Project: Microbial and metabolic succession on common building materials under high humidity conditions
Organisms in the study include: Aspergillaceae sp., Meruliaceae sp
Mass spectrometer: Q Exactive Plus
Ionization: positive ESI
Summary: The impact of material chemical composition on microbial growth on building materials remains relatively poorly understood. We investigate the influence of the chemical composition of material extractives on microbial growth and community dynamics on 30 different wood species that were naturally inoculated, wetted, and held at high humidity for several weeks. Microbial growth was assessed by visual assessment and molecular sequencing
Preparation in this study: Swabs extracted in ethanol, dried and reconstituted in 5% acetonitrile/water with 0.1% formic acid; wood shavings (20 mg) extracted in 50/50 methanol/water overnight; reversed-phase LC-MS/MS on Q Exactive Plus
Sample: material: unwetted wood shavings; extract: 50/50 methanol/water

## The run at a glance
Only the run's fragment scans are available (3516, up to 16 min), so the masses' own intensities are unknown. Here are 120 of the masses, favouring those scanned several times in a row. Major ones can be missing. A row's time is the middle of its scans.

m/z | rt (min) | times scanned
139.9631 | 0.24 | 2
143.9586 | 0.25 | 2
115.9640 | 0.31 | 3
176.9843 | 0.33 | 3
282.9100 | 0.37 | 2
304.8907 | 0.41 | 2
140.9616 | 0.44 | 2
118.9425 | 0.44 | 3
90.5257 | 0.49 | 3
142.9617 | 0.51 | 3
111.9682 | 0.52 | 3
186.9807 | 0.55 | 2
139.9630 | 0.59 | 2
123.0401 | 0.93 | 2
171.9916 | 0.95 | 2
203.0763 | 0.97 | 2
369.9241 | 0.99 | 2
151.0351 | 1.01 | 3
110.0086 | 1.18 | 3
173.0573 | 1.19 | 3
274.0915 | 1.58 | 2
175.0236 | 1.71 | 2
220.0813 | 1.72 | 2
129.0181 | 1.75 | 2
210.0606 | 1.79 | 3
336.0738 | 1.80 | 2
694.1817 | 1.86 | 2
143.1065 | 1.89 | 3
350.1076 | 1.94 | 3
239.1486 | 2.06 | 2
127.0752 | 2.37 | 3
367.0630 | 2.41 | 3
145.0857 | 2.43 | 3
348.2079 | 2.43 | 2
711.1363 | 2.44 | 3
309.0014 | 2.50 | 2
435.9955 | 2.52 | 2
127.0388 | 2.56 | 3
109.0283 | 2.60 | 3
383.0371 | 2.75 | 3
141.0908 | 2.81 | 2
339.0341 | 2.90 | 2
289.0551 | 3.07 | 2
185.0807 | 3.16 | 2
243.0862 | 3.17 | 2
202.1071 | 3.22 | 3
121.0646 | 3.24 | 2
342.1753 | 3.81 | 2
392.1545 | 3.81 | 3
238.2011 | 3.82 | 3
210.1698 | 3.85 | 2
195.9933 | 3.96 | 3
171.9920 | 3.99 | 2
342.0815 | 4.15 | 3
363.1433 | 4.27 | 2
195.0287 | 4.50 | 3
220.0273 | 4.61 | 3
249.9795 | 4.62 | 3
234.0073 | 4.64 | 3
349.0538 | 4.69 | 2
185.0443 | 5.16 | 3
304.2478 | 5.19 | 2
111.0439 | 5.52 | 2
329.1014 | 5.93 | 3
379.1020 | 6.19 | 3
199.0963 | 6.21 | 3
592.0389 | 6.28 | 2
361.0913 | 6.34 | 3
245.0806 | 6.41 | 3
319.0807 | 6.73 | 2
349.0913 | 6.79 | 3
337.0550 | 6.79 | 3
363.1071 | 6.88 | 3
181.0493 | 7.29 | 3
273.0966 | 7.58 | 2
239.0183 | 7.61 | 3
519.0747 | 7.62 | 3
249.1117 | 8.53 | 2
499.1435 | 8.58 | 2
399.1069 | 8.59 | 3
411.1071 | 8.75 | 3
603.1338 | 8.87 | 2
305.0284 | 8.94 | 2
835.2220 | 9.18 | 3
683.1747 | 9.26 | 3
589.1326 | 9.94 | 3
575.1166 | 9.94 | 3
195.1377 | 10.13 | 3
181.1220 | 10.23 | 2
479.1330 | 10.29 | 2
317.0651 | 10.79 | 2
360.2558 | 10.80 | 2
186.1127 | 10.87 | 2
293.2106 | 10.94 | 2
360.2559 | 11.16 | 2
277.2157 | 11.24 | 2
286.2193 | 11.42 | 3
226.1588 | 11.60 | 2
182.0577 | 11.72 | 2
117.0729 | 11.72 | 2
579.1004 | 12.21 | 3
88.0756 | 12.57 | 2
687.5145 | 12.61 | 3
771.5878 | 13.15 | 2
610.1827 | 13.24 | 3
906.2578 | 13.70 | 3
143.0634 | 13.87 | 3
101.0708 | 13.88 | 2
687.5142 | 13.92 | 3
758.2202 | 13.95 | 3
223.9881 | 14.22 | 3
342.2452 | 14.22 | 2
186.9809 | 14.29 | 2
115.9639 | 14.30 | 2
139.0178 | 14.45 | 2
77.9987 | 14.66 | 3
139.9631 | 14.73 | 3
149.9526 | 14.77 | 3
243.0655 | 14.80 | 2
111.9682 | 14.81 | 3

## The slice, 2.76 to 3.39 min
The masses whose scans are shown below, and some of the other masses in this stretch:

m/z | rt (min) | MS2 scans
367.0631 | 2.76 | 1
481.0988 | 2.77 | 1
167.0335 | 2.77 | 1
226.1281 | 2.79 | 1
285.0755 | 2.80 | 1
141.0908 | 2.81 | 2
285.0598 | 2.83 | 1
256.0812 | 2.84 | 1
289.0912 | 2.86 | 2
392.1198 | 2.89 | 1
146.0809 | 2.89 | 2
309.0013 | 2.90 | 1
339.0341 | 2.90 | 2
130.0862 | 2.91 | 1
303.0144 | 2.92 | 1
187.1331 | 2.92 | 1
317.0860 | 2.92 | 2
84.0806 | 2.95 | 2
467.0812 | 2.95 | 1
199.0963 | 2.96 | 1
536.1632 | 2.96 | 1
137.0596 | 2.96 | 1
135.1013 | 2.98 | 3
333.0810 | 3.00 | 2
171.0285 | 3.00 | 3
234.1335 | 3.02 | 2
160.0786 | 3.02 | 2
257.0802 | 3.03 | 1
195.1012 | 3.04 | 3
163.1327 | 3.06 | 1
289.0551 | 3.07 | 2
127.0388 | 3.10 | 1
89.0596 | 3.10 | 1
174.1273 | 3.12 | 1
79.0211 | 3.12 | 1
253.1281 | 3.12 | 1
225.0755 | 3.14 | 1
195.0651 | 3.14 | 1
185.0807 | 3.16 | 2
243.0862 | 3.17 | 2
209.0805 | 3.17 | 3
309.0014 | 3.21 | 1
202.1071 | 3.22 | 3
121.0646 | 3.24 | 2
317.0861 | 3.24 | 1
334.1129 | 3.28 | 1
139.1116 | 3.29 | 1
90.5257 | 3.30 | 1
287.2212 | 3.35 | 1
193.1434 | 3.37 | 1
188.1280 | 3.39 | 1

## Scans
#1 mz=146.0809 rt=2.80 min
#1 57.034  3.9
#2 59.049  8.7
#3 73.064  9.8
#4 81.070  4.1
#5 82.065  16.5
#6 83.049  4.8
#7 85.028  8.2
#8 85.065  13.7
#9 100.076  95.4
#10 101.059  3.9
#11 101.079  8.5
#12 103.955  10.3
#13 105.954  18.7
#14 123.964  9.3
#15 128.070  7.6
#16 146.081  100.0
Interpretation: C6H12NO3+; most likely C6H11NO3 as [M+H]+. No structure assigned. Confidence 0.93. Likely class: Carboxylic acids and derivatives.
Peak formulas, by exact mass: m/z 57.034 C3H5O+ (C3H7NO2 lost); m/z 59.049 C3H7O+ (C3H5NO2 lost); m/z 73.064 C4H9O+ (C2H3NO2 lost); m/z 82.065 C5H8N+ (CH2O2 + H2O lost); m/z 83.049 C5H7O+ (CH5NO2 lost); m/z 85.028 C4H5O2+ (C2H7NO lost); m/z 85.065 C5H9O+ (CH3NO2 lost); m/z 100.076 C5H10NO+ (CH2O2 lost); m/z 101.059 C5H9O2+ (CH3NO lost); m/z 128.070 C6H10NO2+ (H2O lost); m/z 146.081 C6H12NO3+ precursor
Structure candidates for C6H11NO3 [M+H]+, most likely first: CN1CC(O)CC1C(=O)O: 0.04; O=C(O)C1CCC(O)CN1: 0.04; O=C(O)C1CC(O)CCN1: 0.03; something else: 0.89

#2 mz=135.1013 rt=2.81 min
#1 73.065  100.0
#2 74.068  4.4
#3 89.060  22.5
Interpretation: Composition C6H15O3+; not identified further. Confidence 1.00. Likely class: Organooxygen compounds.
Peak formulas, by exact mass: m/z 73.065 C4H9O+ (C2H6O2 lost); m/z 89.060 C4H9O2+ (C2H6O lost)

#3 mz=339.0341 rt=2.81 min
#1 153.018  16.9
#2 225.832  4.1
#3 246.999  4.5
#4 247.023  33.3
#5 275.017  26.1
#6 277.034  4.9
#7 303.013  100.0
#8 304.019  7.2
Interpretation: C14H11O10+; most likely C14H10O10 as [M+H]+. No structure assigned. Confidence 0.97.
Peak formulas, by exact mass: m/z 153.018 C7H5O4+; m/z 247.023 C12H7O6+ (C2H4O4 lost); m/z 277.034 C13H9O7+ (CH2O3 lost)

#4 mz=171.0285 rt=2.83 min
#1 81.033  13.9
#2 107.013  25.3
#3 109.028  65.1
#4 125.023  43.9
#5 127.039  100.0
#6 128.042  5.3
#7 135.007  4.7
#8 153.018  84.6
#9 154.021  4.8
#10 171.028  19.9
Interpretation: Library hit: Gallic acid; C7H6O5; [M+H]+; O=C(O)c1cc(O)c(O)c(O)c1.
Peak formulas, by exact mass: m/z 81.033 C5H5O+ (C2H2O4 lost); m/z 109.028 C6H5O2+ (CH2O3 lost); m/z 125.023 C6H5O3+ (CH2O2 lost); m/z 127.039 C6H7O3+ (CO2 lost); m/z 153.018 C7H5O4+ (H2O lost); m/z 171.028 C7H7O5+ precursor

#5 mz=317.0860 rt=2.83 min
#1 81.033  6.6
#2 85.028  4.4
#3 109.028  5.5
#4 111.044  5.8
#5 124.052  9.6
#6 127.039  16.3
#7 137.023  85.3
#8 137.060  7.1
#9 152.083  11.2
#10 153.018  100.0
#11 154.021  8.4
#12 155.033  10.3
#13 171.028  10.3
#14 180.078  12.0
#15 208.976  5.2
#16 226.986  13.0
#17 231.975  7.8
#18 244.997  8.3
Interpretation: C13H17O9+; most likely C13H16O9 as [M+H]+. No structure assigned. Confidence 0.89.
Peak formulas, by exact mass: m/z 81.033 C5H5O+; m/z 85.028 C4H5O2+; m/z 109.028 C6H5O2+; m/z 111.044 C6H7O2+; m/z 127.039 C6H7O3+; m/z 137.023 C7H5O3+; m/z 137.060 C8H9O2+; m/z 152.083 C9H12O2+•; m/z 153.018 C7H5O4+; m/z 155.033 C7H7O4+; m/z 171.028 C7H7O5+; m/z 180.078 C10H12O3+•

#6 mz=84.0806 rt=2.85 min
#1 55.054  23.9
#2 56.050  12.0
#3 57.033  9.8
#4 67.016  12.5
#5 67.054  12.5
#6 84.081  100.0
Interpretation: Composition C5H10N+; not identified further. Confidence 1.00.
Peak formulas, by exact mass: m/z 55.054 C4H7+ (CH3N lost); m/z 56.050 C3H6N+ (C2H4 lost); m/z 67.054 C5H7+ (NH3 lost); m/z 84.081 C5H10N+ precursor

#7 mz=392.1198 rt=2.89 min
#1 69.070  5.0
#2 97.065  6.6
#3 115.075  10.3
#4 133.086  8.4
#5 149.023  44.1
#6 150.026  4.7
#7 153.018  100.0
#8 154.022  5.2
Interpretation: C15H22NO11+; most likely C15H18O11 as [M+NH4]+. No structure assigned. Confidence 0.86.
Peak formulas, by exact mass: m/z 69.070 C5H9+; m/z 97.065 C6H9O+; m/z 115.075 C6H11O2+; m/z 133.086 C6H13O3+; m/z 149.023 C8H5O3+; m/z 153.018 C7H5O4+

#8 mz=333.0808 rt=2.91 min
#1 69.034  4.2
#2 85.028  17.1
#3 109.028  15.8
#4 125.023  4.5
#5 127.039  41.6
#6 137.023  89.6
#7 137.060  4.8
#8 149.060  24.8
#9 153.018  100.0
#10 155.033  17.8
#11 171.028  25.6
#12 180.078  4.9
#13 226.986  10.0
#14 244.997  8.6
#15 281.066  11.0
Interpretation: C13H17O10+; most likely C13H16O10 as [M+H]+. No structure assigned. Confidence 0.91.
Peak formulas, by exact mass: m/z 69.034 C4H5O+; m/z 85.028 C4H5O2+; m/z 109.028 C6H5O2+; m/z 125.023 C6H5O3+; m/z 127.039 C6H7O3+; m/z 137.023 C7H5O3+; m/z 137.060 C8H9O2+; m/z 149.060 C9H9O2+; m/z 153.018 C7H5O4+; m/z 155.033 C7H7O4+; m/z 171.028 C7H7O5+

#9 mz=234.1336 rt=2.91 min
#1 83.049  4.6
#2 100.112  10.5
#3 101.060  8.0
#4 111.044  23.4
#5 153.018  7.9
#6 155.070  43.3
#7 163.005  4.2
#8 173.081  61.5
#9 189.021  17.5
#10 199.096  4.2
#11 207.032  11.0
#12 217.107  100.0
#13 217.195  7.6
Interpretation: Composition C10H20NO5+; not identified further. Confidence 1.00.
Peak formulas, by exact mass: m/z 83.049 C5H7O+; m/z 101.060 C5H9O2+; m/z 111.044 C6H7O2+; m/z 155.070 C8H11O3+; m/z 173.081 C8H13O4+ (C2H7NO lost); m/z 199.096 C10H15O4+ (H2O + NH3 lost); m/z 217.107 C10H17O5+ (NH3 lost)

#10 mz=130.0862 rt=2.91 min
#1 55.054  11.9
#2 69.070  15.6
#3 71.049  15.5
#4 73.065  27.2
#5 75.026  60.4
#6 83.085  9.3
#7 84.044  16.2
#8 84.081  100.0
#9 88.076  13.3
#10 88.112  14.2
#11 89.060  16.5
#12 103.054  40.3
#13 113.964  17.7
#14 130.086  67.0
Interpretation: C6H12NO2+; most likely C6H11NO2 as [M+H]+. No structure assigned. Confidence 0.97.
Peak formulas, by exact mass: m/z 55.054 C4H7+ (C2H5NO2 lost); m/z 69.070 C5H9+ (CH3NO2 lost); m/z 71.049 C4H7O+ (C2H5NO lost); m/z 73.065 C4H9O+ (C2H3NO lost); m/z 84.044 C4H6NO+ (C2H6O lost); m/z 84.081 C5H10N+ (CH2O2 lost); m/z 88.076 C4H10NO+ (C2H2O lost); m/z 89.060 C4H9O2+ (C2H3N lost); m/z 130.086 C6H12NO2+ precursor

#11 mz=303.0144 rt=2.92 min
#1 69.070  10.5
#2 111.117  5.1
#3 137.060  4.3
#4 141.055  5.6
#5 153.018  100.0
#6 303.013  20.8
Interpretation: Composition C14H7O8+; not identified further.

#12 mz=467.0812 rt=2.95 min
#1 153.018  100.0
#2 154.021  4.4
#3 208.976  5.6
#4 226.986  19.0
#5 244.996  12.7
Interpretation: Composition C20H19O13+; not identified further. Confidence 0.95.
Peak formulas, by exact mass: m/z 153.018 C7H5O4+

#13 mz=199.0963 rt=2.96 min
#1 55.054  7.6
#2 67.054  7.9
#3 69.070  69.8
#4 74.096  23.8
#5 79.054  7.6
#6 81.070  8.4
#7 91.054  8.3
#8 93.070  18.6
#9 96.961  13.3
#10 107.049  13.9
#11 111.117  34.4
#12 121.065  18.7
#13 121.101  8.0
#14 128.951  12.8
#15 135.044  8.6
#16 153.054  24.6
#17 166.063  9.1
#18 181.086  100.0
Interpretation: Composition C10H15O4+; not identified further. Confidence 1.00.
Peak formulas, by exact mass: m/z 55.054 C4H7+; m/z 67.054 C5H7+; m/z 69.070 C5H9+; m/z 79.054 C6H7+; m/z 81.070 C6H9+; m/z 91.054 C7H7+; m/z 93.070 C7H9+; m/z 107.049 C7H7O+ (C3H8O3 lost); m/z 111.117 C8H15+ (C2O4 lost); m/z 121.065 C8H9O+ (C2H6O3 lost); m/z 121.101 C9H13+ (CH2O4 lost); m/z 135.044 C8H7O2+; m/z 153.054 C8H9O3+ (C2H6O lost); m/z 181.086 C10H13O3+ (H2O lost)

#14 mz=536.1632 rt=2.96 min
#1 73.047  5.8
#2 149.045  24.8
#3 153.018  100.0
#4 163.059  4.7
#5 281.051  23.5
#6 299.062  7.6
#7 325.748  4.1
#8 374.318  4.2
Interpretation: Likely siloxane background ion. Confidence 0.95.

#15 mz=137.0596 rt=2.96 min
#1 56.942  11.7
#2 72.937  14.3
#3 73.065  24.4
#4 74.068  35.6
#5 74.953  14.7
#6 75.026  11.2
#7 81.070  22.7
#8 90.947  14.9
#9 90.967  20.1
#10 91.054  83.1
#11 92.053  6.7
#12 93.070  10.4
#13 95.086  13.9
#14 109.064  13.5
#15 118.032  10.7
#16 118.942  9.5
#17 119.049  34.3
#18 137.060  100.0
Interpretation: C8H9O2+; most likely C8H8O2 as [M+H]+. No structure assigned.

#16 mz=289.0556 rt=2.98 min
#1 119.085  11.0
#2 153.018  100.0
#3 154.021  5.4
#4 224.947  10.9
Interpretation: Ranked ion formulas (unconfirmed): C11H13O9+ 0.67.

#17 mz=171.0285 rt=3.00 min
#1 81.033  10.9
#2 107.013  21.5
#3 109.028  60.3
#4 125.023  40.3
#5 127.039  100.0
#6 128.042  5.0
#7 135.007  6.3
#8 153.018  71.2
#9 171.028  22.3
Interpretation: Gallic acid, C7H6O5, [M+H]+, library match (level 2). SMILES O=C(O)c1cc(O)c(O)c(O)c1.
Peak formulas, by exact mass: m/z 81.033 C5H5O+ (C2H2O4 lost); m/z 109.028 C6H5O2+ (CH2O3 lost); m/z 125.023 C6H5O3+ (CH2O2 lost); m/z 127.039 C6H7O3+ (CO2 lost); m/z 153.018 C7H5O4+ (H2O lost); m/z 171.028 C7H7O5+ precursor

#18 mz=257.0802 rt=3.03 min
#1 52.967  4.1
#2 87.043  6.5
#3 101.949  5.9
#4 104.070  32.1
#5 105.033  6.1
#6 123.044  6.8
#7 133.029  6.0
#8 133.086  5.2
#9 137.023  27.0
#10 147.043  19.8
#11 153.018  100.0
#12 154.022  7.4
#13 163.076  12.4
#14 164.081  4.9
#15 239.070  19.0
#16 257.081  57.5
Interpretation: Tentatively Pinocembrin, O=C1CC(c2ccccc2)Oc2cc(O)cc(O)c21 or a related isomer (C15H12O4, [M+H]+). Confidence 0.51. Likely class: Flavonoids.
Peak formulas, by exact mass: m/z 87.043 C4H7O2+; m/z 105.033 C7H5O+; m/z 123.044 C7H7O2+; m/z 133.029 C8H5O2+; m/z 137.023 C7H5O3+; m/z 147.043 C9H7O2+; m/z 153.018 C7H5O4+; m/z 239.070 C15H11O3+ (H2O lost); m/z 257.081 C15H13O4+ precursor
Structure candidates for C15H12O4 [M+H]+, most likely first: Pinocembrin, O=C1CC(c2ccccc2)Oc2cc(O)cc(O)c21: 0.07; Liquiritigenin, O=C1CC(c2ccc(O)cc2)Oc2cc(O)ccc21: 0.05; isoliquiritigenin, O=C(C=Cc1ccc(O)cc1)c1ccc(O)cc1O: 0.04; O=C1CC(c2ccccc2)Oc2c1ccc(O)c2O: 0.03; something else: 0.81

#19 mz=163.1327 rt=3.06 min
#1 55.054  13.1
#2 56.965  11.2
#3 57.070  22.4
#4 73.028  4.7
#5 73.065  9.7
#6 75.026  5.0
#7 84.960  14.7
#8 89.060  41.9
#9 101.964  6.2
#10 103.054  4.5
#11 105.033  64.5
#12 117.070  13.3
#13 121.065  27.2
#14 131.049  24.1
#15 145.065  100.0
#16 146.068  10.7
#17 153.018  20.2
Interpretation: C8H19O3+; most likely C8H18O3 as [M+H]+. No structure assigned. Some main peaks are unassigned, so the spectrum may be mixed.

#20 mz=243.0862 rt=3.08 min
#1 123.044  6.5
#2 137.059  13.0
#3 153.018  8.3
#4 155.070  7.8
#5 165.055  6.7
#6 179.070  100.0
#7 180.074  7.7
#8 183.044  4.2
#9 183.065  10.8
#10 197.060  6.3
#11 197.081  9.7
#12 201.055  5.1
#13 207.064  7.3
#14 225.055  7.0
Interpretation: C11H15O6+; most likely C11H14O6 as [M+H]+. No structure assigned. Confidence 0.97.
Peak formulas, by exact mass: m/z 123.044 C7H7O2+; m/z 137.059 C8H9O2+; m/z 153.018 C7H5O4+ (C4H10O2 lost); m/z 155.070 C8H11O3+ (C3H4O3 lost); m/z 165.055 C9H9O3+ (C2H6O3 lost); m/z 179.070 C10H11O3+ (CH2O2 + H2O lost); m/z 183.065 C9H11O4+ (C2H4O2 lost); m/z 197.081 C10H13O4+ (CH2O2 lost)

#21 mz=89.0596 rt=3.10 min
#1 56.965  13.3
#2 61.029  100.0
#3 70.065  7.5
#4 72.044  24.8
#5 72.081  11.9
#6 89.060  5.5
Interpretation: Composition C4H9O2+; not identified further. May be an in-source fragment. Confidence 0.98.
Peak formulas, by exact mass: m/z 61.029 C2H5O2+ (C2H4 lost); m/z 89.060 C4H9O2+ precursor

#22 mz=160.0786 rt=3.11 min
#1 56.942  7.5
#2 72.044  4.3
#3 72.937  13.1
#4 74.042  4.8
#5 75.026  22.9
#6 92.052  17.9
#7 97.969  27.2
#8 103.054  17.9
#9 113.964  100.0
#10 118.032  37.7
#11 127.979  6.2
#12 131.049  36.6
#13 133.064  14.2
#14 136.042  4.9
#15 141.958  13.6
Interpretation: Neutral losses: C3H6 to 118.032.

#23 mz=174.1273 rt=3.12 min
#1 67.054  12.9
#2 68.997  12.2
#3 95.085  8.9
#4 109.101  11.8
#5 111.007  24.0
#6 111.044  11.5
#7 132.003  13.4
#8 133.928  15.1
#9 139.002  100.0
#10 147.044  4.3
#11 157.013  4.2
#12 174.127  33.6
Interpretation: Tentative composition C12H16N+. Some main peaks are unassigned, so the spectrum may be mixed.

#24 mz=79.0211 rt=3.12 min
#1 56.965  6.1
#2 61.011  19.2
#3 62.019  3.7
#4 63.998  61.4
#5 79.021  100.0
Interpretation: Likely Dimethyl sulfoxide, C[S+](C)[O-] or a close isomer (C2H6OS, [M+H]+). Confidence 0.77.
Peak formulas, by exact mass: m/z 61.011 C2H5S+ (H2O lost); m/z 79.021 C2H7OS+ precursor
Structure candidates for C2H6OS [M+H]+, most likely first: Dimethyl sulfoxide, C[S+](C)[O-]: 0.39; something else: 0.61

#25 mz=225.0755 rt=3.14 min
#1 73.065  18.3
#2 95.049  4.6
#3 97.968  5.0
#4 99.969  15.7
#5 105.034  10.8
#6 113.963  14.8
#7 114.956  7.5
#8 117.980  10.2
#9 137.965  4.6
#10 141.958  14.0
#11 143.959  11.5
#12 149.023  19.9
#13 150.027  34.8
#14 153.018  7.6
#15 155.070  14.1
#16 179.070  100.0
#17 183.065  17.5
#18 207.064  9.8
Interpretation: C11H13O5+; most likely C11H12O5 as [M+H]+. No structure assigned. Confidence 0.95.
Peak formulas, by exact mass: m/z 73.065 C4H9O+; m/z 95.049 C6H7O+; m/z 105.034 C7H5O+; m/z 149.023 C8H5O3+ (C3H8O2 lost); m/z 153.018 C7H5O4+ (C4H8O lost); m/z 155.070 C8H11O3+ (C3H2O2 lost); m/z 179.070 C10H11O3+ (CH2O2 lost); m/z 183.065 C9H11O4+ (C2H2O lost); m/z 207.064 C11H11O4+ (H2O lost)

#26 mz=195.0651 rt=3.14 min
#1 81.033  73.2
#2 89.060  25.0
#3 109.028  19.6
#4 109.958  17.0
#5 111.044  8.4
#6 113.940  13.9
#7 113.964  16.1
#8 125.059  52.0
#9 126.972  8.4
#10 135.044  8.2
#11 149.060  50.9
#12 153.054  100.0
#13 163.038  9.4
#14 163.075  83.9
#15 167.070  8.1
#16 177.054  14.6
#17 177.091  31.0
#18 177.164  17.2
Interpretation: Composition C10H11O4+; not identified further. May be an in-source fragment. Confidence 1.00.
Peak formulas, by exact mass: m/z 81.033 C5H5O+; m/z 109.028 C6H5O2+ (C4H6O2 lost); m/z 111.044 C6H7O2+ (C4H4O2 lost); m/z 125.059 C7H9O2+ (C3H2O2 lost); m/z 135.044 C8H7O2+ (C2H4O2 lost); m/z 149.060 C9H9O2+ (CH2O2 lost); m/z 153.054 C8H9O3+ (C2H2O lost); m/z 163.038 C9H7O3+ (CH4O lost); m/z 167.070 C9H11O3+ (CO lost); m/z 177.054 C10H9O3+ (H2O lost)

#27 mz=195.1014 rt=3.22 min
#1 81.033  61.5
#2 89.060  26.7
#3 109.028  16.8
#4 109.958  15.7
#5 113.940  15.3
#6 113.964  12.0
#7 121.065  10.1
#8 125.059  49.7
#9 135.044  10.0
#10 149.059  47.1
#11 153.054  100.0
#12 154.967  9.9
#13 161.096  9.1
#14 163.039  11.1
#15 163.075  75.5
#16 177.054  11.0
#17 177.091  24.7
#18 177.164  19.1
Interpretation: C11H15O3+; most likely C11H14O3 as [M+H]+. No structure assigned. Confidence 0.93.
Peak formulas, by exact mass: m/z 81.033 C5H5O+; m/z 109.028 C6H5O2+ (C5H10O lost); m/z 121.065 C8H9O+ (C3H6O2 lost); m/z 125.059 C7H9O2+ (C4H6O lost); m/z 135.044 C8H7O2+ (C3H8O lost); m/z 149.059 C9H9O2+ (C2H6O lost); m/z 153.054 C8H9O3+ (C3H6 lost); m/z 163.075 C10H11O2+ (CH4O lost); m/z 177.091 C11H13O2+ (H2O lost)

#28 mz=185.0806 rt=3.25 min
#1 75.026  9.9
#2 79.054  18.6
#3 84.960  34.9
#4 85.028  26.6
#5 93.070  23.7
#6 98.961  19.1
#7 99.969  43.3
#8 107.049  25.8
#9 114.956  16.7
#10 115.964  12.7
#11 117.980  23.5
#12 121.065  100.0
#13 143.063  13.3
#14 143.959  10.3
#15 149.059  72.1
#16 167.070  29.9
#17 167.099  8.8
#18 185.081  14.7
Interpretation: C9H13O4+; most likely C9H12O4 as [M+H]+. No structure assigned. Confidence 0.86.
Peak formulas, by exact mass: m/z 79.054 C6H7+; m/z 85.028 C4H5O2+; m/z 93.070 C7H9+ (C2H4O4 lost); m/z 107.049 C7H7O+ (C2H6O3 lost); m/z 121.065 C8H9O+ (CH2O2 + H2O lost); m/z 149.059 C9H9O2+ (2 H2O lost); m/z 167.070 C9H11O3+ (H2O lost); m/z 185.081 C9H13O4+ precursor

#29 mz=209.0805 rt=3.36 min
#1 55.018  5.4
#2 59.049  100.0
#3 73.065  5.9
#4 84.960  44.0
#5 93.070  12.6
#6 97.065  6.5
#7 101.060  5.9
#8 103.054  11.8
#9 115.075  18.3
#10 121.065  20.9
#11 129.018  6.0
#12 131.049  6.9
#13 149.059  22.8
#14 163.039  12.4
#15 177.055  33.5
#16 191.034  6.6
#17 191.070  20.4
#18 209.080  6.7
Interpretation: Composition C11H13O4+; not identified further. Confidence 1.00.
Peak formulas, by exact mass: m/z 55.018 C3H3O+; m/z 59.049 C3H7O+; m/z 73.065 C4H9O+; m/z 93.070 C7H9+; m/z 97.065 C6H9O+; m/z 101.060 C5H9O2+; m/z 103.054 C8H7+; m/z 121.065 C8H9O+ (C3H4O3 lost); m/z 129.018 C5H5O4+ (C6H8 lost); m/z 131.049 C9H7O+ (C2H6O3 lost); m/z 149.059 C9H9O2+ (C2H4O2 lost); m/z 163.039 C9H7O3+ (C2H6O lost); m/z 177.055 C10H9O3+ (CH4O lost); m/z 191.070 C11H11O3+ (H2O lost); m/z 209.080 C11H13O4+ precursor
Structure candidates for C11H12O4 [M+H]+, most likely first: Sinapaldehyde, COc1cc(C=CC=O)cc(OC)c1O: 0.19; Methyl ferulate, COC(=O)C=Cc1ccc(O)c(OC)c1: 0.06; something else: 0.75

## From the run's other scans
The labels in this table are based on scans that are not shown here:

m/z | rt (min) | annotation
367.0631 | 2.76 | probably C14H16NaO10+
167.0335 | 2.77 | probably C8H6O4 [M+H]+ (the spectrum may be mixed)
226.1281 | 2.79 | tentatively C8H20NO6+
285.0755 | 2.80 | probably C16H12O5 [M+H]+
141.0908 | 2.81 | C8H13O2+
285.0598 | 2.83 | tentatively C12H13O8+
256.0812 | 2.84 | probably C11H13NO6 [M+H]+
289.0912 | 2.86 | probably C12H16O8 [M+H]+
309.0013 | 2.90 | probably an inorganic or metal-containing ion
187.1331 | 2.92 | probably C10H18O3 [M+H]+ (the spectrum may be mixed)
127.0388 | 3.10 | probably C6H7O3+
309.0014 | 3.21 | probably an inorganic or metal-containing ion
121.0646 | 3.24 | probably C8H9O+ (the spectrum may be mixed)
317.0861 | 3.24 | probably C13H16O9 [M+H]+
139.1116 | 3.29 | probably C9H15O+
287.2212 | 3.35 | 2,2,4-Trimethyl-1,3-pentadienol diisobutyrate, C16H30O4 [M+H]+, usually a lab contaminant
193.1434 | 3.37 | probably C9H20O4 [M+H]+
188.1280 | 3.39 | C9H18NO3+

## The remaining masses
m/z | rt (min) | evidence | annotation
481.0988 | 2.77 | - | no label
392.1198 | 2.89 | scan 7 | probably C15H18O11 [M+NH4]+
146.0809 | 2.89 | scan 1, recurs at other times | probably C6H11NO3 [M+H]+ (perhaps background, or a peak's tail)
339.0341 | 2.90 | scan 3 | probably C14H10O10 [M+H]+
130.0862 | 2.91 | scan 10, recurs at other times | probably C6H11NO2 [M+H]+ (perhaps background, or a peak's tail)
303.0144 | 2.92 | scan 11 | probably C14H7O8+
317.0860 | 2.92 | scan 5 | probably C13H16O9 [M+H]+
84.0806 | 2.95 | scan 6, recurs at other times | C5H10N+ (perhaps background, or a peak's tail)
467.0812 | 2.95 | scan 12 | C20H19O13+
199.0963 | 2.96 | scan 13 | C10H15O4+
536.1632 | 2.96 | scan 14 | probably a siloxane background ion
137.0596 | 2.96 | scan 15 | probably C8H8O2 [M+H]+
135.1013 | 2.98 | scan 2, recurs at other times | C6H15O3+ (perhaps background, or a peak's tail)
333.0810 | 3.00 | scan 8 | probably C13H16O10 [M+H]+
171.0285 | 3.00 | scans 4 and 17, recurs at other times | putatively Gallic acid, C7H6O5 [M+H]+ (perhaps background, or a peak's tail)
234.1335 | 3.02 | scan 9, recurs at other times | C10H20NO5+ (perhaps background, or a peak's tail)
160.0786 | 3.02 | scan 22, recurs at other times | no label (perhaps background, or a peak's tail)
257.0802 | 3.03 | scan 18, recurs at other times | tentatively Pinocembrin or an isomer, C15H12O4 [M+H]+ (perhaps background, or a peak's tail)
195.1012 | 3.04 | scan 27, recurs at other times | probably C11H14O3 [M+H]+ (perhaps background, or a peak's tail)
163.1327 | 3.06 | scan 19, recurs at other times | probably C8H18O3 [M+H]+ (the spectrum may be mixed) (perhaps background, or a peak's tail)
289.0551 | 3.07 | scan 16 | no label
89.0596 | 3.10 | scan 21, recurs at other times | C4H9O2+ (perhaps background, or a peak's tail)
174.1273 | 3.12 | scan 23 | tentatively C12H16N+ (the spectrum may be mixed)
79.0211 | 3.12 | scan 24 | likely Dimethyl sulfoxide or an isomer, C2H6OS [M+H]+, usually a lab contaminant
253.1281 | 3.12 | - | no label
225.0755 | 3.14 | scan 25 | probably C11H12O5 [M+H]+
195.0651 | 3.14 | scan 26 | C10H11O4+
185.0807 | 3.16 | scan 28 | probably C9H12O4 [M+H]+
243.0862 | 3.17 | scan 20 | probably C11H14O6 [M+H]+
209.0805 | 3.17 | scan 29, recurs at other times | C11H13O4+ (perhaps background, or a peak's tail)
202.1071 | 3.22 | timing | probably [M+NH4]+ of the molecule that gives 185.0807 (C9H12O4)
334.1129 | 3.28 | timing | probably [M+NH4]+ of the molecule that gives 317.0861 (C13H16O9)
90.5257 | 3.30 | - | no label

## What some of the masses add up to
- At 3.16 min, 2 masses probably come from one molecule, C9H12O4: 185.0807 [M+H]+ and 202.1071 [M+NH4]+.
- At 3.24 min, 2 masses probably come from one molecule, C13H16O9: 317.0861 [M+H]+ and 334.1129 [M+NH4]+.